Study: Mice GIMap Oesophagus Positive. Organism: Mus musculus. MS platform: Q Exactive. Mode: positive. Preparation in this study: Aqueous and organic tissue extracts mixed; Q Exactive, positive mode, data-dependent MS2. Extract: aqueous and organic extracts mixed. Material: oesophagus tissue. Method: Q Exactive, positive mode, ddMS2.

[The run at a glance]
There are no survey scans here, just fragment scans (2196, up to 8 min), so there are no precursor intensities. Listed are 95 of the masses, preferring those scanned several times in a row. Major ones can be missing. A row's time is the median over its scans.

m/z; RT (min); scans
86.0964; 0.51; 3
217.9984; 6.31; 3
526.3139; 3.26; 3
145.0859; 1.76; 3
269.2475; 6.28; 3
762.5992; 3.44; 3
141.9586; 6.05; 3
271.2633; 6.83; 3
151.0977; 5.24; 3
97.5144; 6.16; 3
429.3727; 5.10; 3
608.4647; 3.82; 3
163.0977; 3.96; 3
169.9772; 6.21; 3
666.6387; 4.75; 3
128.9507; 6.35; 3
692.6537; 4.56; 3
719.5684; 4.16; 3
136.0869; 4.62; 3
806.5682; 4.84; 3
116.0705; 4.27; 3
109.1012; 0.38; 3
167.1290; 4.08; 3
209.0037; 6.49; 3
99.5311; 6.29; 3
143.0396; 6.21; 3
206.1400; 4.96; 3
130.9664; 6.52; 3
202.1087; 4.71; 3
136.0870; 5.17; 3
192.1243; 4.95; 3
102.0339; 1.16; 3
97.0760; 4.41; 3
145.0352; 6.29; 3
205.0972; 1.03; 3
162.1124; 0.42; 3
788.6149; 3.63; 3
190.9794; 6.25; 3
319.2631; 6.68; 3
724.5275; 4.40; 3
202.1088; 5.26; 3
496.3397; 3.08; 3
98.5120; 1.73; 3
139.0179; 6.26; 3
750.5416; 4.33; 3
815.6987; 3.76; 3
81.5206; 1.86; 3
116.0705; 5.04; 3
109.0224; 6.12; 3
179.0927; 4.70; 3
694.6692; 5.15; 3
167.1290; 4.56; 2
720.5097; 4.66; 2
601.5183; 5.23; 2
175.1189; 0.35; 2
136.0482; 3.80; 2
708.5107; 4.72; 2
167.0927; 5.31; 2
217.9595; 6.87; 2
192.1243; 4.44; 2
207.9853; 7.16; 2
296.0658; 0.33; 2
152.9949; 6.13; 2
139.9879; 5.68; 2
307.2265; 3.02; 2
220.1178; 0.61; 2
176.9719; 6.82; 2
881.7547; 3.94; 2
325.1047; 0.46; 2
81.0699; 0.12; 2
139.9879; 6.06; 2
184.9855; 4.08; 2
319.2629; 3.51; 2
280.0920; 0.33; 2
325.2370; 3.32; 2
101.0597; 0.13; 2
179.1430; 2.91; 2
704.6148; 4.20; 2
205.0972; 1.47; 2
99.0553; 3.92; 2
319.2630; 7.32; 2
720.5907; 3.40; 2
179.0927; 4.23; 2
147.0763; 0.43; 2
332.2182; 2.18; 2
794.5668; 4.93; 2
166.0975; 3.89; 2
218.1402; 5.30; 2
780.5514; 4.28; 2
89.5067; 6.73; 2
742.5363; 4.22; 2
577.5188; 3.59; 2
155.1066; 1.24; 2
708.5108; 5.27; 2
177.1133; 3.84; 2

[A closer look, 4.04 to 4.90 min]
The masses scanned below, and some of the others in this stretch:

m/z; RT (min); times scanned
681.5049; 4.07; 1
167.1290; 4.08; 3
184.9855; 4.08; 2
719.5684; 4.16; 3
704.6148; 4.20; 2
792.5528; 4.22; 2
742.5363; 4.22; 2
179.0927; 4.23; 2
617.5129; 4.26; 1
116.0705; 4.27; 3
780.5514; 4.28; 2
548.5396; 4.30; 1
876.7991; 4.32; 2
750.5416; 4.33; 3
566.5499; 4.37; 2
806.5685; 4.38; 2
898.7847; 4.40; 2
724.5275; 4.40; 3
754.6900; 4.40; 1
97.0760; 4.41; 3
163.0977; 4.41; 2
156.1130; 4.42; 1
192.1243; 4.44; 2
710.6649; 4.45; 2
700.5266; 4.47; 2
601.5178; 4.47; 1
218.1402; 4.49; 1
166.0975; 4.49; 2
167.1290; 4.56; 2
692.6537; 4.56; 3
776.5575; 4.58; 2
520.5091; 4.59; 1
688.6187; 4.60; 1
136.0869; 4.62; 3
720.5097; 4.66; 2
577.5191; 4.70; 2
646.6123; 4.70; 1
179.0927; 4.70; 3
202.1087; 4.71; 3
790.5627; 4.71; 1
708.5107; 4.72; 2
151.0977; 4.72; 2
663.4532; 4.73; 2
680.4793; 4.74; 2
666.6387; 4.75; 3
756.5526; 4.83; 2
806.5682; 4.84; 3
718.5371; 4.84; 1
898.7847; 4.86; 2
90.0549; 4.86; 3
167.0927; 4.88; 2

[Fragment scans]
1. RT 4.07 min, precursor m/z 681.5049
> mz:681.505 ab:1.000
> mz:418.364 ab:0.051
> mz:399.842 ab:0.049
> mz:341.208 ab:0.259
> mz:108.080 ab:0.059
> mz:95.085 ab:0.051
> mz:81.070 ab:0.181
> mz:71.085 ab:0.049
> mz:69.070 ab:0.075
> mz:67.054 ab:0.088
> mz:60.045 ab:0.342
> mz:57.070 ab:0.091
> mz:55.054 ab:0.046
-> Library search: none. Ranked ion formulas (unconfirmed): C38H69N2O8+ 0.45. Fragments with one fitting formula: 95.085 C7H11+, 81.070 C6H9+, 71.085 C5H11+, 69.070 C5H9+, 67.054 C5H7+, 60.045 C2H6NO+, 57.070 C4H9+, 55.054 C4H7+.

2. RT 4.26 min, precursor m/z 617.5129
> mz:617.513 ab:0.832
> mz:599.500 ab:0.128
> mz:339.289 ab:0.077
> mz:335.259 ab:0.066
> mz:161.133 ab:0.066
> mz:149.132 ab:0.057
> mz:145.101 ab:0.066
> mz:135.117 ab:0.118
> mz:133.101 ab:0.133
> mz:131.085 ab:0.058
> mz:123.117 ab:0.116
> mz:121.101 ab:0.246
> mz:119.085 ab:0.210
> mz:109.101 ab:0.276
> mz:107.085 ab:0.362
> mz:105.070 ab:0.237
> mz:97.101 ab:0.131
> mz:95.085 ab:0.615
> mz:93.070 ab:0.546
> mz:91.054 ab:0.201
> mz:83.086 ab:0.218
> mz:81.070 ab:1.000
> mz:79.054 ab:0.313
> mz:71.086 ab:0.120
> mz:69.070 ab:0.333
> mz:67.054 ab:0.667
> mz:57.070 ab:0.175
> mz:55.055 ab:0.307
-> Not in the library, but it fragments like DG 36:2 offset by -4.0313 = -H4. 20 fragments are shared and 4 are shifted. So [M+H]+ of C39H68O5. Probably four fewer hydrogens (two more double bonds or rings); the site is not known. The formula is firmer than the structure.
Peak assignments:
m/z 617.513 precursor
m/z 161.133 C12H17+
m/z 149.132 C11H17+
m/z 145.101 C11H13+
m/z 135.117 C10H15+
m/z 133.101 C10H13+
m/z 131.085 C10H11+
m/z 123.117 C9H15+
m/z 121.101 C9H13+
m/z 119.085 C9H11+
m/z 109.101 C8H13+
m/z 107.085 C8H11+
m/z 105.070 C8H9+
m/z 97.101 C7H13+
m/z 95.085 C7H11+
m/z 93.070 C7H9+
m/z 91.054 C7H7+
m/z 83.086 C6H11+
m/z 81.070 C6H9+
m/z 79.054 C6H7+
m/z 71.086 C5H11+
m/z 69.070 C5H9+
m/z 67.054 C5H7+
m/z 57.070 C4H9+
m/z 55.055 C4H7+

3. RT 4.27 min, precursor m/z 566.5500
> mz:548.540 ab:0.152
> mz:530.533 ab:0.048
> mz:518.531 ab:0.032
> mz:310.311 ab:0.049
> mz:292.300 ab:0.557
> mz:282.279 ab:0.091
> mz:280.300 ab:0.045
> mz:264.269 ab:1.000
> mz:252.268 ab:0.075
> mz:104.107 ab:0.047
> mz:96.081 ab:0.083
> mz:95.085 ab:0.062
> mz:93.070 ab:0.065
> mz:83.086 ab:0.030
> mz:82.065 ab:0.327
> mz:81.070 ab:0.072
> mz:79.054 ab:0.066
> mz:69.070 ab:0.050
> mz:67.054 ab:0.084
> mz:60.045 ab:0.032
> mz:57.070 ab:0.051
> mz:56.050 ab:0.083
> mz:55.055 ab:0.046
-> ceramide; Cer 36:1;O2; C36H71NO3; [M+H]+.
Peak assignments:
m/z 548.540 C36H70NO2+
m/z 310.311 C20H40NO+
m/z 292.300 C20H38N+
m/z 282.279 C18H36NO+
m/z 280.300 C19H38N+
m/z 264.269 C18H34N+
m/z 252.268 C17H34N+
m/z 96.081 C6H10N+
m/z 95.085 C7H11+
m/z 93.070 C7H9+
m/z 82.065 C5H8N+
m/z 81.070 C6H9+
m/z 79.054 C6H7+
m/z 69.070 C5H9+
m/z 67.054 C5H7+
m/z 57.070 C4H9+
m/z 56.050 C3H6N+
m/z 55.055 C4H7+

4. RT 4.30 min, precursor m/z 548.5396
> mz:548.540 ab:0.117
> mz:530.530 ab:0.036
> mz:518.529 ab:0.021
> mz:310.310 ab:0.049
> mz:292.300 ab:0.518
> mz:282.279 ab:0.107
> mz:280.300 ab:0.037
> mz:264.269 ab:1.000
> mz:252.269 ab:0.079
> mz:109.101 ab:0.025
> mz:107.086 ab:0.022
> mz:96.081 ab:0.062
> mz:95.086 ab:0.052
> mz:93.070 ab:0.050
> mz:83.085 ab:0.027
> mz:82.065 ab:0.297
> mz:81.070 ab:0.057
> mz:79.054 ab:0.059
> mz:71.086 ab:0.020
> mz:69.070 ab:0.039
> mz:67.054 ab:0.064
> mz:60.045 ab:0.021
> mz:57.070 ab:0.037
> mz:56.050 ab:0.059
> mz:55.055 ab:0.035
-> Elutes with scan 3, and the two masses fit one molecule, C36H71NO3, as [M+H]+ there and [M+H-H2O]+ here. So this ion is probably C36H70NO2+.
Peak assignments:
m/z 548.540 precursor
m/z 310.310 C20H40NO+
m/z 292.300 C20H38N+
m/z 282.279 C18H36NO+
m/z 264.269 C18H34N+
m/z 252.269 C17H34N+
m/z 96.081 C6H10N+
m/z 95.086 C7H11+
m/z 93.070 C7H9+
m/z 82.065 C5H8N+
m/z 81.070 C6H9+
m/z 79.054 C6H7+
m/z 67.054 C5H7+
m/z 56.050 C3H6N+

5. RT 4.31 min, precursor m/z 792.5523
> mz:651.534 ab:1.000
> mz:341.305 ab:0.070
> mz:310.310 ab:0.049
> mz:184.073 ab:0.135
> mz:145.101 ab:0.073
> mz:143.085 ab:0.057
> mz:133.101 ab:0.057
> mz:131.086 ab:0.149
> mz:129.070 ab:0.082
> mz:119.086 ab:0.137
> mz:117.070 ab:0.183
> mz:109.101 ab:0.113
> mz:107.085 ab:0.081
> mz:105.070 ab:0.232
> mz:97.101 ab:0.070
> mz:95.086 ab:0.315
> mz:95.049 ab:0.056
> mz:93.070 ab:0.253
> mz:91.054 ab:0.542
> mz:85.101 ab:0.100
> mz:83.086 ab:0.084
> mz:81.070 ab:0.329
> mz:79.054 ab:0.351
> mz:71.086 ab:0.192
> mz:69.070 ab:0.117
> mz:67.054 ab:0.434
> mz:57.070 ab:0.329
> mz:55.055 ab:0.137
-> Ion formula C45H79NO8P+; adduct and structure open. (p = 1.00).
Peak assignments:
m/z 651.534 C43H71O4+
m/z 341.305 C21H41O3+
m/z 310.310 C20H40NO+
m/z 184.073 C5H15NO4P+
m/z 145.101 C11H13+
m/z 143.085 C11H11+
m/z 133.101 C10H13+
m/z 131.086 C10H11+
m/z 129.070 C10H9+
m/z 119.086 C9H11+
m/z 117.070 C9H9+
m/z 109.101 C8H13+
m/z 107.085 C8H11+
m/z 105.070 C8H9+
m/z 97.101 C7H13+
m/z 95.086 C7H11+
m/z 95.049 C6H7O+
m/z 93.070 C7H9+
m/z 91.054 C7H7+
m/z 85.101 C6H13+
m/z 83.086 C6H11+
m/z 81.070 C6H9+
m/z 79.054 C6H7+
m/z 71.086 C5H11+
m/z 69.070 C5H9+
m/z 67.054 C5H7+
m/z 57.070 C4H9+
m/z 55.055 C4H7+

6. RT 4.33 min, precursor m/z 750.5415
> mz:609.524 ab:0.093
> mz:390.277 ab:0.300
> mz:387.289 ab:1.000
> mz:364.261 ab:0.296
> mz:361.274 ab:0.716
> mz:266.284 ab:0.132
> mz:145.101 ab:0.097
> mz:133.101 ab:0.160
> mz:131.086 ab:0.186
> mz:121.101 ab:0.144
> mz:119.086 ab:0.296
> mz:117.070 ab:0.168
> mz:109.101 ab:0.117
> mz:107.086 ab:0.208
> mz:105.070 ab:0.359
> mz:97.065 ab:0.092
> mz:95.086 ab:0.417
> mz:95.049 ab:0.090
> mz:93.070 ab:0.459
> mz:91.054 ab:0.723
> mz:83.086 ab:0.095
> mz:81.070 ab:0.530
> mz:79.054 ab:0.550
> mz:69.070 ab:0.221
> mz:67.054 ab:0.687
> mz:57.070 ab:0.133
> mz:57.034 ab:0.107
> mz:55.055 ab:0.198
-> [M+H]+ of C43H76NO7P. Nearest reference: PE O-38:6; the fit is partial. Only the total of carbons and double bonds is known.
Peak assignments:
m/z 609.524 C41H69O3+
m/z 390.277 C20H41NO4P+
m/z 387.289 C25H39O3+
m/z 364.261 C18H39NO4P+
m/z 361.274 C23H37O3+
m/z 145.101 C11H13+
m/z 133.101 C10H13+
m/z 131.086 C10H11+
m/z 121.101 C9H13+
m/z 119.086 C9H11+
m/z 117.070 C9H9+
m/z 109.101 C8H13+
m/z 107.086 C8H11+
m/z 105.070 C8H9+
m/z 97.065 C6H9O+
m/z 95.086 C7H11+
m/z 93.070 C7H9+
m/z 91.054 C7H7+
m/z 83.086 C6H11+
m/z 81.070 C6H9+
m/z 79.054 C6H7+
m/z 67.054 C5H7+

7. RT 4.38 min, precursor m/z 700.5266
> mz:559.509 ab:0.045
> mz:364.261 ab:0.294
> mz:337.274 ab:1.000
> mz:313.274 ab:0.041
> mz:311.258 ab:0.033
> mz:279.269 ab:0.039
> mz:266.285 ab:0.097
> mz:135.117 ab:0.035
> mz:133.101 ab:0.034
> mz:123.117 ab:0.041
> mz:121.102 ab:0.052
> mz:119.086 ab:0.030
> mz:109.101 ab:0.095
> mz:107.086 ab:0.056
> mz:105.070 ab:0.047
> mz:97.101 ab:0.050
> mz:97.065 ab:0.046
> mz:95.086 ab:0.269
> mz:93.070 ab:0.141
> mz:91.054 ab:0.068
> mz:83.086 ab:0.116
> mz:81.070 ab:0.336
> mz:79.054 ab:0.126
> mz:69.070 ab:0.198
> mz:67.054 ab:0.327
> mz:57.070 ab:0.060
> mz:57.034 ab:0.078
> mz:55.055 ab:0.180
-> Ion formula C39H75NO7P+; adduct and structure open. (p = 1.00).
Peak assignments:
m/z 559.509 C37H67O3+
m/z 364.261 C18H39NO4P+
m/z 337.274 C21H37O3+
m/z 313.274 C19H37O3+
m/z 266.285 C18H36N+
m/z 123.117 C9H15+
m/z 121.102 C9H13+
m/z 109.101 C8H13+
m/z 107.086 C8H11+
m/z 105.070 C8H9+
m/z 97.101 C7H13+
m/z 97.065 C6H9O+
m/z 95.086 C7H11+
m/z 93.070 C7H9+
m/z 91.054 C7H7+
m/z 83.086 C6H11+
m/z 81.070 C6H9+
m/z 79.054 C6H7+
m/z 69.070 C5H9+
m/z 67.054 C5H7+
m/z 57.070 C4H9+
m/z 57.034 C3H5O+
m/z 55.055 C4H7+

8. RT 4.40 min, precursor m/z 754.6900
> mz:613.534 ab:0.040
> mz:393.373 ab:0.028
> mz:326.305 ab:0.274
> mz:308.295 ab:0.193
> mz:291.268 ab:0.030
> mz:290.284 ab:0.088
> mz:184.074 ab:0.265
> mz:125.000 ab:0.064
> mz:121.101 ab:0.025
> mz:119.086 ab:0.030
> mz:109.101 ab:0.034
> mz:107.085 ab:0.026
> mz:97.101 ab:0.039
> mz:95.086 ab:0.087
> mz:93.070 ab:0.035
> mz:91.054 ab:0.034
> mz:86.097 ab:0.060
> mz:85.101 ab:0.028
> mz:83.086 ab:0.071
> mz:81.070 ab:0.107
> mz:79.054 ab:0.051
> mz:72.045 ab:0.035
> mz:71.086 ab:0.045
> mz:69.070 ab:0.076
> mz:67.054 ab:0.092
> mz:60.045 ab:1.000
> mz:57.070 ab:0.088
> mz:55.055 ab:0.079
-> Formula only (level 4): ion C46H92NO6+; adduct uncertain.
Peak assignments:
m/z 326.305 C20H40NO2+
m/z 308.295 C20H38NO+
m/z 290.284 C20H36N+
m/z 95.086 C7H11+
m/z 86.097 C5H12N+
m/z 83.086 C6H11+
m/z 81.070 C6H9+
m/z 79.054 C6H7+
m/z 71.086 C5H11+
m/z 69.070 C5H9+
m/z 67.054 C5H7+
m/z 60.045 C2H6NO+
m/z 57.070 C4H9+
m/z 55.055 C4H7+

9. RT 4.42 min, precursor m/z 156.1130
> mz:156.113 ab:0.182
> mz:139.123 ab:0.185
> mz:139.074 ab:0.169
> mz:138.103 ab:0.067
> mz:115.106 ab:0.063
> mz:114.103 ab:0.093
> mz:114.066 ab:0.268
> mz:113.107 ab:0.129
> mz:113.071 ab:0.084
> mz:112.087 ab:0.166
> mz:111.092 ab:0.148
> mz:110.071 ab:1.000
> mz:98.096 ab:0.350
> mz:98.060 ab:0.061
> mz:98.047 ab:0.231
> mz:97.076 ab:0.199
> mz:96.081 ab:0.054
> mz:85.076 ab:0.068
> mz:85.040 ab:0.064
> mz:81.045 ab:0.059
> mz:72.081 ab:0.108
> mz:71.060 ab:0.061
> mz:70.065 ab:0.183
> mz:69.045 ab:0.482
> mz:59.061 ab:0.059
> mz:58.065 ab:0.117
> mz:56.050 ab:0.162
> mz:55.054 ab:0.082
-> Ion formula C7H14N3O+; adduct and structure open. (p = 0.99).
Peak assignments:
m/z 156.113 precursor
m/z 138.103 C7H12N3+
m/z 114.103 C5H12N3+
m/z 114.066 C4H8N3O+
m/z 113.107 C6H13N2+
m/z 113.071 C5H9N2O+
m/z 112.087 C5H10N3+
m/z 111.092 C6H11N2+
m/z 110.071 C5H8N3+
m/z 98.096 C6H12N+
m/z 98.060 C5H8NO+
m/z 97.076 C5H9N2+
m/z 96.081 C6H10N+
m/z 85.076 C4H9N2+
m/z 85.040 C3H5N2O+
m/z 81.045 C4H5N2+
m/z 72.081 C4H10N+
m/z 71.060 C3H7N2+
m/z 70.065 C4H8N+
m/z 69.045 C3H5N2+
m/z 59.061 C2H7N2+
m/z 58.065 C3H8N+
m/z 56.050 C3H6N+
m/z 55.054 C4H7+

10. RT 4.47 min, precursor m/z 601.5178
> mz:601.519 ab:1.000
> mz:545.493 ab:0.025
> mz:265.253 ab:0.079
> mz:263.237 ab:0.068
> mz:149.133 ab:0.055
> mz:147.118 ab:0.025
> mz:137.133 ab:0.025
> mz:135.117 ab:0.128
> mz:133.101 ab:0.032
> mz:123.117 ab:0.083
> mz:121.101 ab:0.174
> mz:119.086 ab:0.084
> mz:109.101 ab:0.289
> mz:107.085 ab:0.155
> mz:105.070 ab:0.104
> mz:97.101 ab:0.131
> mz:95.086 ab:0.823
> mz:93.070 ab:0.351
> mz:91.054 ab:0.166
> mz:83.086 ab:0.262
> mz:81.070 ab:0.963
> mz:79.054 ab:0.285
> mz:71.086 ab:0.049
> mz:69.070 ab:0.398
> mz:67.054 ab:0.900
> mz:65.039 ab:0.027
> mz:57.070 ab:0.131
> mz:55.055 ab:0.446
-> Likely formula C39H70O5 ([M+H-H2O]+, ion C39H69O4+). (p = 0.91).
Peak assignments:
m/z 601.519 precursor
m/z 265.253 C18H33O+
m/z 263.237 C18H31O+
m/z 149.133 C11H17+
m/z 135.117 C10H15+
m/z 123.117 C9H15+
m/z 121.101 C9H13+
m/z 119.086 C9H11+
m/z 109.101 C8H13+
m/z 107.085 C8H11+
m/z 105.070 C8H9+
m/z 97.101 C7H13+
m/z 95.086 C7H11+
m/z 93.070 C7H9+
m/z 91.054 C7H7+
m/z 83.086 C6H11+
m/z 81.070 C6H9+
m/z 79.054 C6H7+
m/z 71.086 C5H11+
m/z 69.070 C5H9+
m/z 67.054 C5H7+
m/z 57.070 C4H9+
m/z 55.055 C4H7+

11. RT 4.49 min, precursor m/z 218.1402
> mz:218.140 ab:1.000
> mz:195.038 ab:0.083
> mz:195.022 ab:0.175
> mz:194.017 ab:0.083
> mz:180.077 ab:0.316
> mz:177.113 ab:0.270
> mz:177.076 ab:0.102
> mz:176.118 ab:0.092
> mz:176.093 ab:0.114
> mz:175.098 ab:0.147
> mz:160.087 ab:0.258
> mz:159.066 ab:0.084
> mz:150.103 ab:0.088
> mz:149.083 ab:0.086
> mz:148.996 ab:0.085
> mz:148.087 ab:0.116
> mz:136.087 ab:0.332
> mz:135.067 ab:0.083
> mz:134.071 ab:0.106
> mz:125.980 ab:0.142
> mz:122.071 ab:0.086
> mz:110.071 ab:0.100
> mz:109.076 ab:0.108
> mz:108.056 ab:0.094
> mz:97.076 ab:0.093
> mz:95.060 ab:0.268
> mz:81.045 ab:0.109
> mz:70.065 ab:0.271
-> Ion formula C11H16N5+; adduct and structure open. This ion alone may not settle the call. (p = 0.95).
Peak assignments:
m/z 218.140 precursor
m/z 176.118 C10H14N3+
m/z 176.093 C8H10N5+
m/z 175.098 C9H11N4+
m/z 160.087 C9H10N3+
m/z 159.066 C8H7N4+
m/z 150.103 C8H12N3+
m/z 149.083 C7H9N4+
m/z 148.087 C8H10N3+
m/z 136.087 C7H10N3+
m/z 135.067 C6H7N4+
m/z 134.071 C7H8N3+
m/z 122.071 C6H8N3+
m/z 110.071 C5H8N3+
m/z 109.076 C6H9N2+
m/z 108.056 C5H6N3+
m/z 97.076 C5H9N2+
m/z 95.060 C5H7N2+
m/z 81.045 C4H5N2+
m/z 70.065 C4H8N+

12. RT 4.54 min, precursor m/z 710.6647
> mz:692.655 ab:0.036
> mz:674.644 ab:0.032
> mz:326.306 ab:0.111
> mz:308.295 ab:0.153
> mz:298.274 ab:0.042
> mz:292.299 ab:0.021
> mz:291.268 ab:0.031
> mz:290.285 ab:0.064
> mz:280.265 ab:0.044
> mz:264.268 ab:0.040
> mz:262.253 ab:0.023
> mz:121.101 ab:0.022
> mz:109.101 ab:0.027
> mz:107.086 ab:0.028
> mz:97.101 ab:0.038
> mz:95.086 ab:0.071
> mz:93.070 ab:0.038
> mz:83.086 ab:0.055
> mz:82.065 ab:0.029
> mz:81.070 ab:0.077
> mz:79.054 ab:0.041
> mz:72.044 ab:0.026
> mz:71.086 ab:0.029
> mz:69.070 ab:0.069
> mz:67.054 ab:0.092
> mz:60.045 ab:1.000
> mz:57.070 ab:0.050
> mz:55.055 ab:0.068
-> Ion formula C44H88NO5+; adduct and structure open. (p = 0.97).
Peak assignments:
m/z 326.306 C20H40NO2+
m/z 308.295 C20H38NO+
m/z 298.274 C18H36NO2+
m/z 290.285 C20H36N+
m/z 95.086 C7H11+
m/z 83.086 C6H11+
m/z 81.070 C6H9+
m/z 79.054 C6H7+
m/z 69.070 C5H9+
m/z 67.054 C5H7+
m/z 60.045 C2H6NO+
m/z 57.070 C4H9+
m/z 55.055 C4H7+

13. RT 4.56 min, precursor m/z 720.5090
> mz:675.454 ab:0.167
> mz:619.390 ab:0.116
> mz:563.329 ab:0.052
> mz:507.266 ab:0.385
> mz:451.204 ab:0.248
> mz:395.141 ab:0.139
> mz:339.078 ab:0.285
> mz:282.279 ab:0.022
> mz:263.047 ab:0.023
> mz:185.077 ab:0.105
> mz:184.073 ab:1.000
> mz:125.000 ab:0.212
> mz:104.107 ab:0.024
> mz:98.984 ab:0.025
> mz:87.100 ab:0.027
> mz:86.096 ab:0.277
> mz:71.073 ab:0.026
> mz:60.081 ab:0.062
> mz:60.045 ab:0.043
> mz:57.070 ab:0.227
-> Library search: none. No formula scored well. Fragments with one fitting formula: 86.096 C5H12N+, 60.081 C3H10N+, 57.070 C4H9+.

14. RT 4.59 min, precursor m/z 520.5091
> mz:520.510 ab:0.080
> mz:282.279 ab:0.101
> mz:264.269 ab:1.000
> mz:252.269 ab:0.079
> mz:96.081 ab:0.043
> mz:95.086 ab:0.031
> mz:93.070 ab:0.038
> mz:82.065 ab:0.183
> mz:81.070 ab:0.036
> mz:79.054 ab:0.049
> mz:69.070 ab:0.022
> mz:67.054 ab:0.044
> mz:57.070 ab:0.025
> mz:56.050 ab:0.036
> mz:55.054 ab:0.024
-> Cer 18:1;O2/16:0, C34H67NO3, [M+H-H2O]+; ceramide by its class-specific fragments. Double-bond positions are not determined.
Peak assignments:
m/z 520.510 precursor
m/z 282.279 C18H36NO+
m/z 264.269 C18H34N+
m/z 252.269 C17H34N+
m/z 96.081 C6H10N+
m/z 82.065 C5H8N+
m/z 79.054 C6H7+
m/z 67.054 C5H7+

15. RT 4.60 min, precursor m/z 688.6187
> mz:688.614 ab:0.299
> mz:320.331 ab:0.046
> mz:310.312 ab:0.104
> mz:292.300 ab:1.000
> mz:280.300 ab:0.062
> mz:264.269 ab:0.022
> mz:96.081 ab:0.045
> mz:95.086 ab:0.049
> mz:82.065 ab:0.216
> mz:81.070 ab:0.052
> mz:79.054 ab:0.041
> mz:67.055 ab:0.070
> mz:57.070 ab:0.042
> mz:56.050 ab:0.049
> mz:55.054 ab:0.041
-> Probably Cer 42:1;O3, C42H83NO4, as [M+Na]+. This ion alone may not settle the call. (p = 0.70).
Peak assignments:
m/z 688.614 precursor
m/z 320.331 C22H42N+
m/z 292.300 C20H38N+
m/z 280.300 C19H38N+
m/z 96.081 C6H10N+
m/z 95.086 C7H11+
m/z 82.065 C5H8N+
m/z 81.070 C6H9+
m/z 79.054 C6H7+
m/z 67.055 C5H7+
m/z 57.070 C4H9+
m/z 56.050 C3H6N+
m/z 55.054 C4H7+

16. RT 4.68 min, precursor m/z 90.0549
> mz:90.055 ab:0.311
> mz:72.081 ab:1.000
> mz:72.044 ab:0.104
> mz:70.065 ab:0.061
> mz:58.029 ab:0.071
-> Ion formula C3H8NO2+; adduct and structure open. Much of the strong signal is not assigned to this ion.

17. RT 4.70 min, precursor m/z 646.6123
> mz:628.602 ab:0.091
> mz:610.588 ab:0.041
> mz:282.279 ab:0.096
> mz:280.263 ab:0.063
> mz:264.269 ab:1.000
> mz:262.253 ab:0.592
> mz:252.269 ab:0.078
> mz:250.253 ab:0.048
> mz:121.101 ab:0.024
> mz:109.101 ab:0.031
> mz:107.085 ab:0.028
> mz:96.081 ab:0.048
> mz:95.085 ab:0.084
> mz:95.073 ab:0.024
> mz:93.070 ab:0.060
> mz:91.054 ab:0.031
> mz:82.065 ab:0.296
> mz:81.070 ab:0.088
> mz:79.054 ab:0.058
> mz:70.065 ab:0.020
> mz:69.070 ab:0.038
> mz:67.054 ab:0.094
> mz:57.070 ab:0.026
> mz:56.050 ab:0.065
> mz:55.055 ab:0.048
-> [M+H]+ of Cer 42:3;O2, C42H79NO3 (rule-based lipid annotation).
Peak assignments:
m/z 628.602 C42H78NO2+
m/z 282.279 C18H36NO+
m/z 280.263 C18H34NO+
m/z 264.269 C18H34N+
m/z 262.253 C18H32N+
m/z 252.269 C17H34N+
m/z 250.253 C17H32N+
m/z 96.081 C6H10N+
m/z 95.085 C7H11+
m/z 93.070 C7H9+
m/z 82.065 C5H8N+
m/z 81.070 C6H9+
m/z 79.054 C6H7+
m/z 67.054 C5H7+
m/z 56.050 C3H6N+
m/z 55.055 C4H7+

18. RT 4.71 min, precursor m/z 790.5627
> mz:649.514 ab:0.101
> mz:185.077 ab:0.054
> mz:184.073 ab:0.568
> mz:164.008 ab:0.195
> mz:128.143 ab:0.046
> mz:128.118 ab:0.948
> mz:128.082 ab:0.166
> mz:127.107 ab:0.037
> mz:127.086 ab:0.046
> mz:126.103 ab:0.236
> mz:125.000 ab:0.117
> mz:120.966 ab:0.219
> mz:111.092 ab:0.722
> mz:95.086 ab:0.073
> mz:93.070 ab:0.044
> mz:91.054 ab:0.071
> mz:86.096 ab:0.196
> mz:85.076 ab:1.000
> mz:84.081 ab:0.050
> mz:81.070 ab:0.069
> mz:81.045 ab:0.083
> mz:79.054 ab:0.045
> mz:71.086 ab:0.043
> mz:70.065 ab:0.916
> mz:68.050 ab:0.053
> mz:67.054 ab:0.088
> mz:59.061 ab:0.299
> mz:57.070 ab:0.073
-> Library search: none. No formula scored well. Fragments with one fitting formula: 128.118 C6H14N3+, 128.082 C5H10N3O+, 126.103 C6H12N3+, 111.092 C6H11N2+, 95.086 C7H11+, 91.054 C7H7+, 86.096 C5H12N+, 85.076 C4H9N2+, 84.081 C5H10N+, 81.070 C6H9+, 81.045 C4H5N2+, 70.065 C4H8N+, 68.050 C4H6N+, 67.054 C5H7+, 59.061 C2H7N2+, 57.070 C4H9+. Possible markers: 70.065 (proline immonium).

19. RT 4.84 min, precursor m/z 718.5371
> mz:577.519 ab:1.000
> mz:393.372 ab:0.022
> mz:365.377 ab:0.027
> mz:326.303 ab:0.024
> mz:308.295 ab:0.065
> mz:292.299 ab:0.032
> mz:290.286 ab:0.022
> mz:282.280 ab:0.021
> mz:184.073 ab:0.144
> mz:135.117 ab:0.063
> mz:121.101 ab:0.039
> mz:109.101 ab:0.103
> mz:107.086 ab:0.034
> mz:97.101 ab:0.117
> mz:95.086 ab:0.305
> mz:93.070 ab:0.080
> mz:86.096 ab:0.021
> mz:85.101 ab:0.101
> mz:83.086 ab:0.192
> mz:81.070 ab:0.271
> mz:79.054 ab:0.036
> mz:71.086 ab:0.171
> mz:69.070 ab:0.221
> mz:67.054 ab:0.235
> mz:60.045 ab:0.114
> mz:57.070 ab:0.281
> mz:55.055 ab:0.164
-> Ion formula C39H77NO8P+; adduct and structure open. (p = 1.00).
Peak assignments:
m/z 577.519 C37H69O4+
m/z 308.295 C20H38NO+
m/z 184.073 C5H15NO4P+
m/z 135.117 C10H15+
m/z 109.101 C8H13+
m/z 97.101 C7H13+
m/z 95.086 C7H11+
m/z 93.070 C7H9+
m/z 85.101 C6H13+
m/z 83.086 C6H11+
m/z 81.070 C6H9+
m/z 71.086 C5H11+
m/z 69.070 C5H9+
m/z 67.054 C5H7+
m/z 60.045 C2H6NO+
m/z 57.070 C4H9+
m/z 55.055 C4H7+

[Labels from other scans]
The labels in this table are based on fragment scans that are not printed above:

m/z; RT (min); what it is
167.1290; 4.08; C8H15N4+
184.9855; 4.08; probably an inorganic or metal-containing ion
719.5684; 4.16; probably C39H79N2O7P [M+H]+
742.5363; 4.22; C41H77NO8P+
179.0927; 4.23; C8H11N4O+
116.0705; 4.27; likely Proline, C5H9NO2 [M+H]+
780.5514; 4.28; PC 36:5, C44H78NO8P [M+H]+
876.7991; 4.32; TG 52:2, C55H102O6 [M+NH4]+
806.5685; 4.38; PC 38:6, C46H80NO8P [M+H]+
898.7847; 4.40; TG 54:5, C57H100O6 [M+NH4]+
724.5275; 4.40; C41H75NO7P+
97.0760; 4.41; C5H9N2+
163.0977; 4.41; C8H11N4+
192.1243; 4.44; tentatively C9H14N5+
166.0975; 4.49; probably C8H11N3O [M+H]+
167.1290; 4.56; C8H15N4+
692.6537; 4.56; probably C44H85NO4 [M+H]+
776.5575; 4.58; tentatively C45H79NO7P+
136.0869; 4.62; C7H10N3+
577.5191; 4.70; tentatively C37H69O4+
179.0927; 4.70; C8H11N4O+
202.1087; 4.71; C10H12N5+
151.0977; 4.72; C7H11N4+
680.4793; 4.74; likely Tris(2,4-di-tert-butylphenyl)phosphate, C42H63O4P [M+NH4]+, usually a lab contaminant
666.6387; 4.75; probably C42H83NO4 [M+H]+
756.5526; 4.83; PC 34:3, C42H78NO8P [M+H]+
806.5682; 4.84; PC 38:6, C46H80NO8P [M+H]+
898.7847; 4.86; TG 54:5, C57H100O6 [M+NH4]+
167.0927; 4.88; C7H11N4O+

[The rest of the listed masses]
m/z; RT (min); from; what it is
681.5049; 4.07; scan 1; unlabelled
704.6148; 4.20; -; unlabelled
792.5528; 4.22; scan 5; C45H79NO8P+
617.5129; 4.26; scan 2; probably C39H68O5 [M+H]+
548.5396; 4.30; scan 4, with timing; probably [M+H-H2O]+ of the molecule that gives 566.5499 (Cer 36:1;O2)
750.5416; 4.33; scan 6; tentatively PE O-38:6 or an isomer, C43H76NO7P [M+H]+
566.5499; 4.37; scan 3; Cer 36:1;O2, C36H71NO3 [M+H]+
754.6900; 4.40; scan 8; C46H92NO6+
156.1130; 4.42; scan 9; C7H14N3O+
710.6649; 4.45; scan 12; C44H88NO5+
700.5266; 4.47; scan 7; C39H75NO7P+
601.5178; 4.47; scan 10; probably C39H70O5 [M+H-H2O]+
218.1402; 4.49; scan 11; probably C11H16N5+
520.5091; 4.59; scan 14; Cer 18:1;O2/16:0, C34H67NO3 [M+H-H2O]+
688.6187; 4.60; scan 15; likely Cer 42:1;O3, C42H83NO4 [M+Na]+
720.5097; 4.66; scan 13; unlabelled
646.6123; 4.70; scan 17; Cer 42:3;O2, C42H79NO3 [M+H]+
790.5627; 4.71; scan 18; unlabelled
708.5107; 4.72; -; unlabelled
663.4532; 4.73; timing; probably [M+H]+ of the molecule that gives 680.4793 (likely Tris(2,4-di-tert-butylphenyl)phosphate), usually a lab contaminant
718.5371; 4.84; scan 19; C39H77NO8P+
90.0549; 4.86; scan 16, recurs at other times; probably C3H8NO2+ (the spectrum may be mixed) (perhaps background, or a peak's tail)

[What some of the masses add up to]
- At 4.37 min, 2 masses probably come from one molecule, Cer 36:1;O2 (C36H71NO3): 566.5499 [M+H]+ and 548.5396 [M+H-H2O]+.
- At 4.74 min, 2 masses probably come from one molecule, likely Tris(2,4-di-tert-butylphenyl)phosphate (C42H63O4P), usually a lab contaminant: 680.4793 [M+NH4]+ and 663.4532 [M+H]+.